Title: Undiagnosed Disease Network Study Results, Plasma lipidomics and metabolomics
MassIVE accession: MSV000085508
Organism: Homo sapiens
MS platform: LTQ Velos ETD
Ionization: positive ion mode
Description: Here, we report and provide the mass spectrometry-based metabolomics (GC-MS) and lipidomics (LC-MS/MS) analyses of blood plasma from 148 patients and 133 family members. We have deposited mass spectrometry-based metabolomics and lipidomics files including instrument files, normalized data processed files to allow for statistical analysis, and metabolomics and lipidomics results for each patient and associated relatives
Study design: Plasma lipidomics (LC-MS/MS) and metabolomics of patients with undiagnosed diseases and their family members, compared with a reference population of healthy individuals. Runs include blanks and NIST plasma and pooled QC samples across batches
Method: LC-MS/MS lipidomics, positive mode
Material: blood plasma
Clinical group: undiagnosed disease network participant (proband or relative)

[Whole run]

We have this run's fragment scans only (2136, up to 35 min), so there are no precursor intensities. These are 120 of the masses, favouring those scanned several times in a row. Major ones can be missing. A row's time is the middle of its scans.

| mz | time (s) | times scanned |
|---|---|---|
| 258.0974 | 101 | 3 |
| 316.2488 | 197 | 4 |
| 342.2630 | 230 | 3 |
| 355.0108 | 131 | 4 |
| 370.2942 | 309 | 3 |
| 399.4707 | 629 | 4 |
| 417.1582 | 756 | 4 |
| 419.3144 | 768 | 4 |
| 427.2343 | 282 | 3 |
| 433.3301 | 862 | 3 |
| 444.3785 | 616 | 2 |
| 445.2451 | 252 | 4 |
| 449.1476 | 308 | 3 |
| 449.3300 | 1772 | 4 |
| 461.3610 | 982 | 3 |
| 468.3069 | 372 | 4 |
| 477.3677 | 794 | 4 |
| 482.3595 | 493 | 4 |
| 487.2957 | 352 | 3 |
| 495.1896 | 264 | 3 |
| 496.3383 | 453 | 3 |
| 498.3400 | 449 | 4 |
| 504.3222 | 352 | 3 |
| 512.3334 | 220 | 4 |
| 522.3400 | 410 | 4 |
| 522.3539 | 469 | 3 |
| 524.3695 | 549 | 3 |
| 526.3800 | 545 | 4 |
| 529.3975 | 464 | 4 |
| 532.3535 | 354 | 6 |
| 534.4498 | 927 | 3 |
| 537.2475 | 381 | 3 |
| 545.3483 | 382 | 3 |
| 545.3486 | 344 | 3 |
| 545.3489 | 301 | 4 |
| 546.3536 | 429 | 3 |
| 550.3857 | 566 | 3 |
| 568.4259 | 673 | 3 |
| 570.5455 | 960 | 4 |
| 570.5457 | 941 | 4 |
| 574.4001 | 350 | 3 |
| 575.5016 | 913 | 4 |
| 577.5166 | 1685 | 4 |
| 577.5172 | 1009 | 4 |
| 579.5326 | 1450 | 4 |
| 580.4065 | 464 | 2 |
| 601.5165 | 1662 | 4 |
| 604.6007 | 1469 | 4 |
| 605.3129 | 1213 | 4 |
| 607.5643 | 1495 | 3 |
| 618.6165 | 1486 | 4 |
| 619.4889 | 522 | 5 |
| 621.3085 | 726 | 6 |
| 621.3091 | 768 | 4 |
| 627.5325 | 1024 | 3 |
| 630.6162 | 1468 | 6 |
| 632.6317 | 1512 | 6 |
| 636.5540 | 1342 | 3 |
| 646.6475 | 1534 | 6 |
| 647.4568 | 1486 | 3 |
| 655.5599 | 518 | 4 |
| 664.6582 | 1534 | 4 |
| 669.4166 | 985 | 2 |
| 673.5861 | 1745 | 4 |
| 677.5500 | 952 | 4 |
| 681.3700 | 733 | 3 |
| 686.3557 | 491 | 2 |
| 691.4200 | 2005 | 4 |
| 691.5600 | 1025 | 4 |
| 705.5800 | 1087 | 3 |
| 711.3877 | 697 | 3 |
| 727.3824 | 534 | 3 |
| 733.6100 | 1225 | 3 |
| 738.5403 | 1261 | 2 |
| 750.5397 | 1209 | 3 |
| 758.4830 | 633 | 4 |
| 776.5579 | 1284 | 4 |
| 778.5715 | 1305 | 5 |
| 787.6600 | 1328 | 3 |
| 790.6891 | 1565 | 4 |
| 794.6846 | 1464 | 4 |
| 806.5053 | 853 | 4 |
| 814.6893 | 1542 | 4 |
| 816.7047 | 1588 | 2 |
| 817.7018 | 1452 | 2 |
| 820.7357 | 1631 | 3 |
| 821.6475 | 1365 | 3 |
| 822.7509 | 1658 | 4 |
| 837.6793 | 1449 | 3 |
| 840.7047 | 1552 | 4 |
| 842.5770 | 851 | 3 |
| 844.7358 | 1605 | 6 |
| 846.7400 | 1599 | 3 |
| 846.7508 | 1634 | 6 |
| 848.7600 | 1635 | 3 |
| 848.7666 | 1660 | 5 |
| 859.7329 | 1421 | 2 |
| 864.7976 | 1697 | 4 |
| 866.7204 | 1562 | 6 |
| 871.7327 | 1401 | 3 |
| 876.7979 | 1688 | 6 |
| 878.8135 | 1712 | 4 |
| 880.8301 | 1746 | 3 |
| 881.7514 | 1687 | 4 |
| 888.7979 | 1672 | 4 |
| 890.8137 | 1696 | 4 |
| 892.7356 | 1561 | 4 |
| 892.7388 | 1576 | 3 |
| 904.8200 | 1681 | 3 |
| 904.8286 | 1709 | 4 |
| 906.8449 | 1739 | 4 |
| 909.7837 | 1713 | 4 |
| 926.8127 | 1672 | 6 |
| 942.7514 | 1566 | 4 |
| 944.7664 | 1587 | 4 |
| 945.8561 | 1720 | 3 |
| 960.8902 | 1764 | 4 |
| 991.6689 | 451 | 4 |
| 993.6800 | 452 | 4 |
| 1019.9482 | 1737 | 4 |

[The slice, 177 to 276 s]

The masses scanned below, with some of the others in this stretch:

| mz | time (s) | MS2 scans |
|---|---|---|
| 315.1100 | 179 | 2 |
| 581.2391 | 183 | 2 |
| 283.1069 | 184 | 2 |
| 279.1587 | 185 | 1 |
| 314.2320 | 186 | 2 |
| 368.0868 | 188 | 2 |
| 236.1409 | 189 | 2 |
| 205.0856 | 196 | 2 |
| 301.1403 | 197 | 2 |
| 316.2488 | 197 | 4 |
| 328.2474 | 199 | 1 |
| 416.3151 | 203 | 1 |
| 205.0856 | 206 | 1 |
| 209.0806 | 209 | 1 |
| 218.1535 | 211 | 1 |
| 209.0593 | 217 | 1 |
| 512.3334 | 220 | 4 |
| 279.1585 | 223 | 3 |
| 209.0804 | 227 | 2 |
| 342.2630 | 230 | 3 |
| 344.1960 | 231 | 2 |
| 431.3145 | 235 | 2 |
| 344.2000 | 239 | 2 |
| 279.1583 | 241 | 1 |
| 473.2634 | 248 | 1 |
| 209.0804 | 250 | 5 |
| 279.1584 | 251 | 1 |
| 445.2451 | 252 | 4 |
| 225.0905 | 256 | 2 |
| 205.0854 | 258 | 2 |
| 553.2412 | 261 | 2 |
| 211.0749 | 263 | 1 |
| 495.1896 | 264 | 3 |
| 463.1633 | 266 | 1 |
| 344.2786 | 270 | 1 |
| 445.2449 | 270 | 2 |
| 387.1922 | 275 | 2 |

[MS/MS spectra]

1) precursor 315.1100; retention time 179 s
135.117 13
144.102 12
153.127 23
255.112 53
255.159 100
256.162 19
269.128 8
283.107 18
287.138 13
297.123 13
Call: Fragments with one fitting formula: 153.127 C10H17O+, 144.102 C7H14NO2+, 135.117 C10H15+.

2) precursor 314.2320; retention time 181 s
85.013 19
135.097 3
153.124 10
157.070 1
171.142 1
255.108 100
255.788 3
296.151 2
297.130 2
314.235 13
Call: Tentative composition C17H32NO4+. A better scan would help confirm this. Some main peaks are unassigned, so the spectrum may be mixed.

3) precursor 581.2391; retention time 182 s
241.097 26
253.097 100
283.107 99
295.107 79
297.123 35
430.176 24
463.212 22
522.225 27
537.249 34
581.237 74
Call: Ion C33H33N4O6+, likely [M+H]+ of C33H32N4O6; structure open. Confidence 0.74. Likely class: Tetrapyrroles and derivatives.
Possible structures for C33H32N4O6 [M+H]+ (probability): C#CC1=C(C)C(=O)NC1=Cc1[nH]c(C=C2N=C(C=C3NC(=O)C(C=C)=C3C)C(C)=C2CCC(=O)O)c(CCC(=O)O)c1C (in silico), p=0.07; C=CC1=C(C)C(=Cc2[nH]c(C=C3NC(=O)C(C=CC(=O)O)=C3C)c(C)c2C=C)N=C1C=C1NC(=O)C(CCC(=O)O)=C1C (in silico), p=0.03; something else, p=0.90
Annotated peaks: 241.097: C14H13N2O2+; 253.097: C15H13N2O2+; 283.107: C16H15N2O3+; 295.107: C17H15N2O3+; 297.123: C17H17N2O3+; 430.176: C25H24N3O4+; 537.249: C32H33N4O4+ loss of CO2; 581.237: precursor

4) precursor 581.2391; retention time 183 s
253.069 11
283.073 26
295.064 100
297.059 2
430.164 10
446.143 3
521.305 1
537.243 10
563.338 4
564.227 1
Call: Tentative composition C33H33N4O6+. A better scan would help confirm this.

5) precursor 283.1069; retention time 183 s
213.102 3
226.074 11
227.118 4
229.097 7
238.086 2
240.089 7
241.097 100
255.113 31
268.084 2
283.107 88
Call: Tentative composition C16H15N2O3+. A better scan would help confirm this. Confidence 0.73.
Annotated peaks: 226.074: C13H10N2O2+•; 227.118: C14H15N2O+ loss of C2O2; 229.097: C13H13N2O2+ loss of C3H2O; 241.097: C14H13N2O2+ loss of C2H2O; 255.113: C15H15N2O2+ loss of CO; 283.107: precursor

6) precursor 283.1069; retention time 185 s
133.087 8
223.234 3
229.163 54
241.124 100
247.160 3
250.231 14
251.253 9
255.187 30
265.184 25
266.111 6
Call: Tentative composition C16H15N2O3+. A better scan would help confirm this. Some main peaks are unassigned, so the spectrum may be mixed.

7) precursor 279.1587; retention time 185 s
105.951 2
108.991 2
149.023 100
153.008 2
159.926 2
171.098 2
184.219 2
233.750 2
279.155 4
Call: Ion C16H23O4+, likely [M+H]+ of C16H22O4; structure open. Confidence 0.70. Likely class: Benzene and substituted derivatives.
Possible structures for C16H22O4 [M+H]+ (probability): Dibutyl phthalate, CCCCOC(=O)c1ccccc1C(=O)OCCCC, p=0.18; Diisobutyl phthalate, CC(C)COC(=O)c1ccccc1C(=O)OCC(C)C, p=0.06; Octyl hydrogen phthalate, CCCCCCCCOC(=O)c1ccccc1C(=O)O, p=0.05; something else, p=0.71
Annotated peaks: 149.023: C8H5O3+

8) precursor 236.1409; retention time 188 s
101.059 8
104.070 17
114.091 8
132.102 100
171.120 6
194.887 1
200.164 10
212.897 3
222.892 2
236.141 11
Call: Fragments with one fitting formula: 132.102 C6H14NO2+, 114.091 C6H12NO+, 104.070 C4H10NO2+, 101.059 C5H9O2+.

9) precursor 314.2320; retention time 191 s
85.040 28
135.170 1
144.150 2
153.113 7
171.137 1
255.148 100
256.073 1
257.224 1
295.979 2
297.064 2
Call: Tentative composition C17H32NO4+. A better scan would help confirm this.

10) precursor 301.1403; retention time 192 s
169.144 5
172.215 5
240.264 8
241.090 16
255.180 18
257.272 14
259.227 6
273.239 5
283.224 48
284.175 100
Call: Ion formula C16H22NaO4+; adduct and structure open. Another ion of the same compound would help confirm this.

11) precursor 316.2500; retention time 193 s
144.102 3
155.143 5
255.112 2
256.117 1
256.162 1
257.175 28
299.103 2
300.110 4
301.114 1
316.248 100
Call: Fragments with one fitting formula: 155.143 C10H19O+, 144.102 C7H14NO2+.

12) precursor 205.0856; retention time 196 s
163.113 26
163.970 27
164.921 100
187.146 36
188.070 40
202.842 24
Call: Tentative composition C12H13O3+. A better scan would help confirm this.

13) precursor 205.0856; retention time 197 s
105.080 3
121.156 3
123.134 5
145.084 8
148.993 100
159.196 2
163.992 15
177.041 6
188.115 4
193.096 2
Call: Tentative composition C12H13O3+. A better scan would help confirm this. Some main peaks are unassigned, so the spectrum may be mixed.

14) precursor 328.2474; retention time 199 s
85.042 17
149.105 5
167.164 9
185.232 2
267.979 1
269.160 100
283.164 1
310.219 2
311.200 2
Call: Ion formula C18H34NO4+; adduct and structure open. A better scan would help confirm this.

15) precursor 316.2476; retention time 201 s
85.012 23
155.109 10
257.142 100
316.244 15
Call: Ion formula C17H34NO4+; adduct and structure open. A better scan would help confirm this. Some main peaks are unassigned, so the spectrum may be mixed.

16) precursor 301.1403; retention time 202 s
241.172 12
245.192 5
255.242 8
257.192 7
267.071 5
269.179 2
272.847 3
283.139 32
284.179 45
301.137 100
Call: Tentative composition C16H22NaO4+. A better scan would help confirm this.

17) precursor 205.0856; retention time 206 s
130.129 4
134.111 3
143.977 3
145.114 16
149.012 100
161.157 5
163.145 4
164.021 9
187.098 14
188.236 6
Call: Tentative composition C12H13O3+. A better scan would help confirm this. Some main peaks are unassigned, so the spectrum may be mixed.

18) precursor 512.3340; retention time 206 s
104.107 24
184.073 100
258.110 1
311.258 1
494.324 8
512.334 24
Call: A weak lead: LPC 16:0;O, C24H50NO8P, [M+H]+. Confidence 0.99.
Annotated peaks: 104.107: C5H14NO+; 184.073: C5H15NO4P+; 494.324: C24H49NO7P+ loss of H2O; 512.334: precursor

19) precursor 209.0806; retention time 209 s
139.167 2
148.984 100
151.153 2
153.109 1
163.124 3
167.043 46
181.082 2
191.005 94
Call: Tentative composition C11H13O4+. A better scan would help confirm this. Some main peaks are unassigned, so the spectrum may be mixed.

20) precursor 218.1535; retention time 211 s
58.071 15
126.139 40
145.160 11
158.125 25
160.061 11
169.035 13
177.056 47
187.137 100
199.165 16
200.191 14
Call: Tentative composition C14H20NO+. A better scan would help confirm this.

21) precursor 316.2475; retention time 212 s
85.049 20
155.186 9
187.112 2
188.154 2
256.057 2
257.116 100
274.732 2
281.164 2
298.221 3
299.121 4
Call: Ion formula C17H34NO4+; adduct and structure open. A better scan would help confirm this. Some main peaks are unassigned, so the spectrum may be mixed.

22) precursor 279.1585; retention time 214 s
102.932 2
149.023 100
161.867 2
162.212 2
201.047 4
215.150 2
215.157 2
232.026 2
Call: Ion C16H23O4+, likely [M+H]+ of C16H22O4; structure open. Confidence 0.88. Likely class: Benzene and substituted derivatives.
Possible structures for C16H22O4 [M+H]+ (probability): Dibutyl phthalate, CCCCOC(=O)c1ccccc1C(=O)OCCCC, p=0.29; Diisobutyl phthalate, CC(C)COC(=O)c1ccccc1C(=O)OCC(C)C, p=0.07; Octyl hydrogen phthalate, CCCCCCCCOC(=O)c1ccccc1C(=O)O, p=0.05; something else, p=0.59
Annotated peaks: 149.023: C8H5O3+

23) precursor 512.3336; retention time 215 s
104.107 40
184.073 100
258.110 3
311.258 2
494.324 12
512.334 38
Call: A weak lead: LPC 16:0;O, C24H50NO8P, [M+H]+. Confidence 0.99.
Annotated peaks: 104.107: C5H14NO+; 184.073: C5H15NO4P+; 494.324: C24H49NO7P+ loss of H2O; 512.334: precursor

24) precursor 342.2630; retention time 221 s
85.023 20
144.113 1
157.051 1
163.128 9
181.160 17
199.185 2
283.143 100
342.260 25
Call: Tentative composition C19H36NO4+. A better scan would help confirm this. Some main peaks are unassigned, so the spectrum may be mixed.

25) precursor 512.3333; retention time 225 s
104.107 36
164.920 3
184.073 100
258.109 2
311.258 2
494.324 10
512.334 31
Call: A weak lead: LPC 16:0;O, C24H50NO8P, [M+H]+. Confidence 0.99.
Annotated peaks: 104.107: C5H14NO+; 184.073: C5H15NO4P+; 494.324: C24H49NO7P+ loss of H2O; 512.334: precursor

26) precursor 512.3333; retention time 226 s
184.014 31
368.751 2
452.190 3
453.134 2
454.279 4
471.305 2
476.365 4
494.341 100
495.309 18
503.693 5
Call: Ion formula C24H51NO8P+; adduct and structure open. A better scan would help confirm this. Some main peaks are unassigned, so the spectrum may be mixed.

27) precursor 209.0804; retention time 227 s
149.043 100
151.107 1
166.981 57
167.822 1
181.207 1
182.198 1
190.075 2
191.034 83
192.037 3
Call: Probably not a sample metabolite as such: calcium adduct ion, CaC5H17N2O4+. A better scan would help confirm this. Confidence 0.71.

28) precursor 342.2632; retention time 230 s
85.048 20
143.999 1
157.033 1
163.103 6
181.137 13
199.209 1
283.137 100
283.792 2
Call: Tentative composition C19H36NO4+. A better scan would help confirm this. Some main peaks are unassigned, so the spectrum may be mixed.

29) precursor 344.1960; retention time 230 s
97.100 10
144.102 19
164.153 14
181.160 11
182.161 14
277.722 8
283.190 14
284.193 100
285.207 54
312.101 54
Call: Fragments with one fitting formula: 144.102 C7H14NO2+.

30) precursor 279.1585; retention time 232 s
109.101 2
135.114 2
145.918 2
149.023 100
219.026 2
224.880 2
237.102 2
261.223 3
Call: [M+H]+ of C16H22O4; a weak lead is Dibutyl phthalate, CCCCOC(=O)c1ccccc1C(=O)OCCCC or something close to it. Confidence 0.51. Likely class: Benzene and substituted derivatives.
Annotated peaks: 149.023: C8H5O3+

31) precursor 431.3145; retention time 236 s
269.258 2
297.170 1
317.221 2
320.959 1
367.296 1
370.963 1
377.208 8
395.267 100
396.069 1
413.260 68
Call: Ion formula C27H43O4+; adduct and structure open. A better scan would help confirm this. Some main peaks are unassigned, so the spectrum may be mixed.

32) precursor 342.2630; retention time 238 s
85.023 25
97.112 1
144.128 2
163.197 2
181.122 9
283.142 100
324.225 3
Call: Tentative composition C19H36NO4+. A better scan would help confirm this. Some main peaks are unassigned, so the spectrum may be mixed.

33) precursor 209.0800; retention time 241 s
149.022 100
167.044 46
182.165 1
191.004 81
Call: Tentative composition C11H13O4+. Some main peaks are unassigned, so the spectrum may be mixed.

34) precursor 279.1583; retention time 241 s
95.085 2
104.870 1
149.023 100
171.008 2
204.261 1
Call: Ion C16H23O4+, likely [M+H]+ of C16H22O4; structure open. Confidence 0.86. Likely class: Benzene and substituted derivatives.
Annotated peaks: 149.023: C8H5O3+

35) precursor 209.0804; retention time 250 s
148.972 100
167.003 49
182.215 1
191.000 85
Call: Tentative composition C11H13O4+. A better scan would help confirm this. Some main peaks are unassigned, so the spectrum may be mixed.

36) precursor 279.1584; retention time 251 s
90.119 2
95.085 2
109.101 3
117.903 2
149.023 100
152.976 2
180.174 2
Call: [M+H]+ of C16H22O4; a weak lead is Dibutyl phthalate, CCCCOC(=O)c1ccccc1C(=O)OCCCC or something close to it. Confidence 0.52. Likely class: Benzene and substituted derivatives.
Annotated peaks: 149.023: C8H5O3+

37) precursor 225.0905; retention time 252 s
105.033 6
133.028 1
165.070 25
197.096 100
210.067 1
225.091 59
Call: [M+H-H2O]+ of C15H14O3; best candidate, uncertain: methyl 2-hydroxy-2,2-diphenylacetate, COC(=O)C(O)(c1ccccc1)c1ccccc1. Confidence 0.69.
Possible structures for C15H14O3 [M+H-H2O]+ (probability): methyl 2-hydroxy-2,2-diphenylacetate, COC(=O)C(O)(c1ccccc1)c1ccccc1, p=0.69; something else, p=0.31
Annotated peaks: 105.033: C7H5O+; 165.070: C13H9+ loss of C2H4O2; 197.096: C14H13O+ loss of CO; 225.091: precursor

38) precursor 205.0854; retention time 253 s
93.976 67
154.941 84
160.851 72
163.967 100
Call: Tentative composition C12H13O3+. A better scan would help confirm this.

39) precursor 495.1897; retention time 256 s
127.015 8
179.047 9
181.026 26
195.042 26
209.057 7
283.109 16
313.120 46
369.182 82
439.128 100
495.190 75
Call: Formula candidates: C21H37O9P2+ 0.77. If right, neutral C21H36O9P2, [M+H]+. If C21H37O9P2+: fragments: 439.128 C17H29O9P2+, 369.182 C19H30O5P+, 313.120 C15H22O5P+, 283.109 C14H20O4P+, 209.057 C7H14O5P+, 195.042 C6H12O5P+, 181.026 C5H10O5P+, 179.047 C6H12O4P+, 127.015 C2H8O4P+. Precursor loses C4H8 to 439.128.

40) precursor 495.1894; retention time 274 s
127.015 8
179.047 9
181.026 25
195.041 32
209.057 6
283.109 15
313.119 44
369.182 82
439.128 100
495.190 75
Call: Formula candidates: C21H37O9P2+ 0.78. If right, neutral C21H36O9P2, [M+H]+. If C21H37O9P2+: fragment formulas: 439.128 C17H29O9P2+, 369.182 C19H30O5P+, 313.119 C15H22O5P+, 283.109 C14H20O4P+, 209.057 C7H14O5P+, 195.041 C6H12O5P+, 181.026 C5H10O5P+, 179.047 C6H12O4P+, 127.015 C2H8O4P+. Precursor loses C4H8 to 439.128.

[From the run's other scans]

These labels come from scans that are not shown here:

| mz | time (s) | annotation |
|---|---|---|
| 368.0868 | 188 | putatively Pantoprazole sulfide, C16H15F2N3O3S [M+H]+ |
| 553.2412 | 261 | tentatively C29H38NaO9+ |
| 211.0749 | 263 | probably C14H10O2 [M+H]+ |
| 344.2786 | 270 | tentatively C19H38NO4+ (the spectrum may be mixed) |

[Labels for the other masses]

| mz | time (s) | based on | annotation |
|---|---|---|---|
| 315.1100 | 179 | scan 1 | unknown |
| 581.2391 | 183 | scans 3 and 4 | probably C33H32N4O6 [M+H]+ |
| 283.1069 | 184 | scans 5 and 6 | tentatively C16H15N2O3+ |
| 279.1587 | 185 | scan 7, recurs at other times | probably C16H22O4 [M+H]+ (perhaps background, or a peak's tail) |
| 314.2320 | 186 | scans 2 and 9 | tentatively C17H32NO4+ (the spectrum may be mixed) |
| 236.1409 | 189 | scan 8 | unknown |
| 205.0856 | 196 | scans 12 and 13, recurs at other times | tentatively C12H13O3+ (perhaps background, or a peak's tail) |
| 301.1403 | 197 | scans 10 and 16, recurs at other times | probably C16H22NaO4+ (perhaps background, or a peak's tail) |
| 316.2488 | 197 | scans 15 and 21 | probably C17H34NO4+ (the spectrum may be mixed) |
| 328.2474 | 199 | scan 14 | probably C18H34NO4+ |
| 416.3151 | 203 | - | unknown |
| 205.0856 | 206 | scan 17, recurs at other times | tentatively C12H13O3+ (the spectrum may be mixed) (perhaps background, or a peak's tail) |
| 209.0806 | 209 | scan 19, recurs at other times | tentatively C11H13O4+ (the spectrum may be mixed) (perhaps background, or a peak's tail) |
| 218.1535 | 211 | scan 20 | tentatively C14H20NO+ |
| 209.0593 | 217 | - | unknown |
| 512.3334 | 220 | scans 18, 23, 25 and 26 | tentatively LPC 16:0;O, C24H50NO8P [M+H]+ |
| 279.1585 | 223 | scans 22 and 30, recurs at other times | tentatively Dibutyl phthalate or an isomer, C16H22O4 [M+H]+, usually a lab contaminant (perhaps background, or a peak's tail) |
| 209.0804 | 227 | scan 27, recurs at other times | probably a calcium adduct ion (perhaps background, or a peak's tail) |
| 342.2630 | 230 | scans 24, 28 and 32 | tentatively C19H36NO4+ (the spectrum may be mixed) |
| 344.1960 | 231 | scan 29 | unknown |
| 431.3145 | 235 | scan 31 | probably C27H43O4+ (the spectrum may be mixed) |
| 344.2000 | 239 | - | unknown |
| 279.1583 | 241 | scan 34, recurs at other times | probably C16H22O4 [M+H]+ (perhaps background, or a peak's tail) |
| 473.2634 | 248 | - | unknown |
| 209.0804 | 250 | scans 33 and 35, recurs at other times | tentatively C11H13O4+ (the spectrum may be mixed) (perhaps background, or a peak's tail) |
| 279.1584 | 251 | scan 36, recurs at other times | tentatively Dibutyl phthalate or an isomer, C16H22O4 [M+H]+, usually a lab contaminant (perhaps background, or a peak's tail) |
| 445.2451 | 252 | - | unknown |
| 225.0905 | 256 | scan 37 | tentatively methyl 2-hydroxy-2,2-diphenylacetate, C15H14O3 [M+H-H2O]+ |
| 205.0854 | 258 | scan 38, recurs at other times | tentatively C12H13O3+ (perhaps background, or a peak's tail) |
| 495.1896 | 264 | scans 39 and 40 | unknown |
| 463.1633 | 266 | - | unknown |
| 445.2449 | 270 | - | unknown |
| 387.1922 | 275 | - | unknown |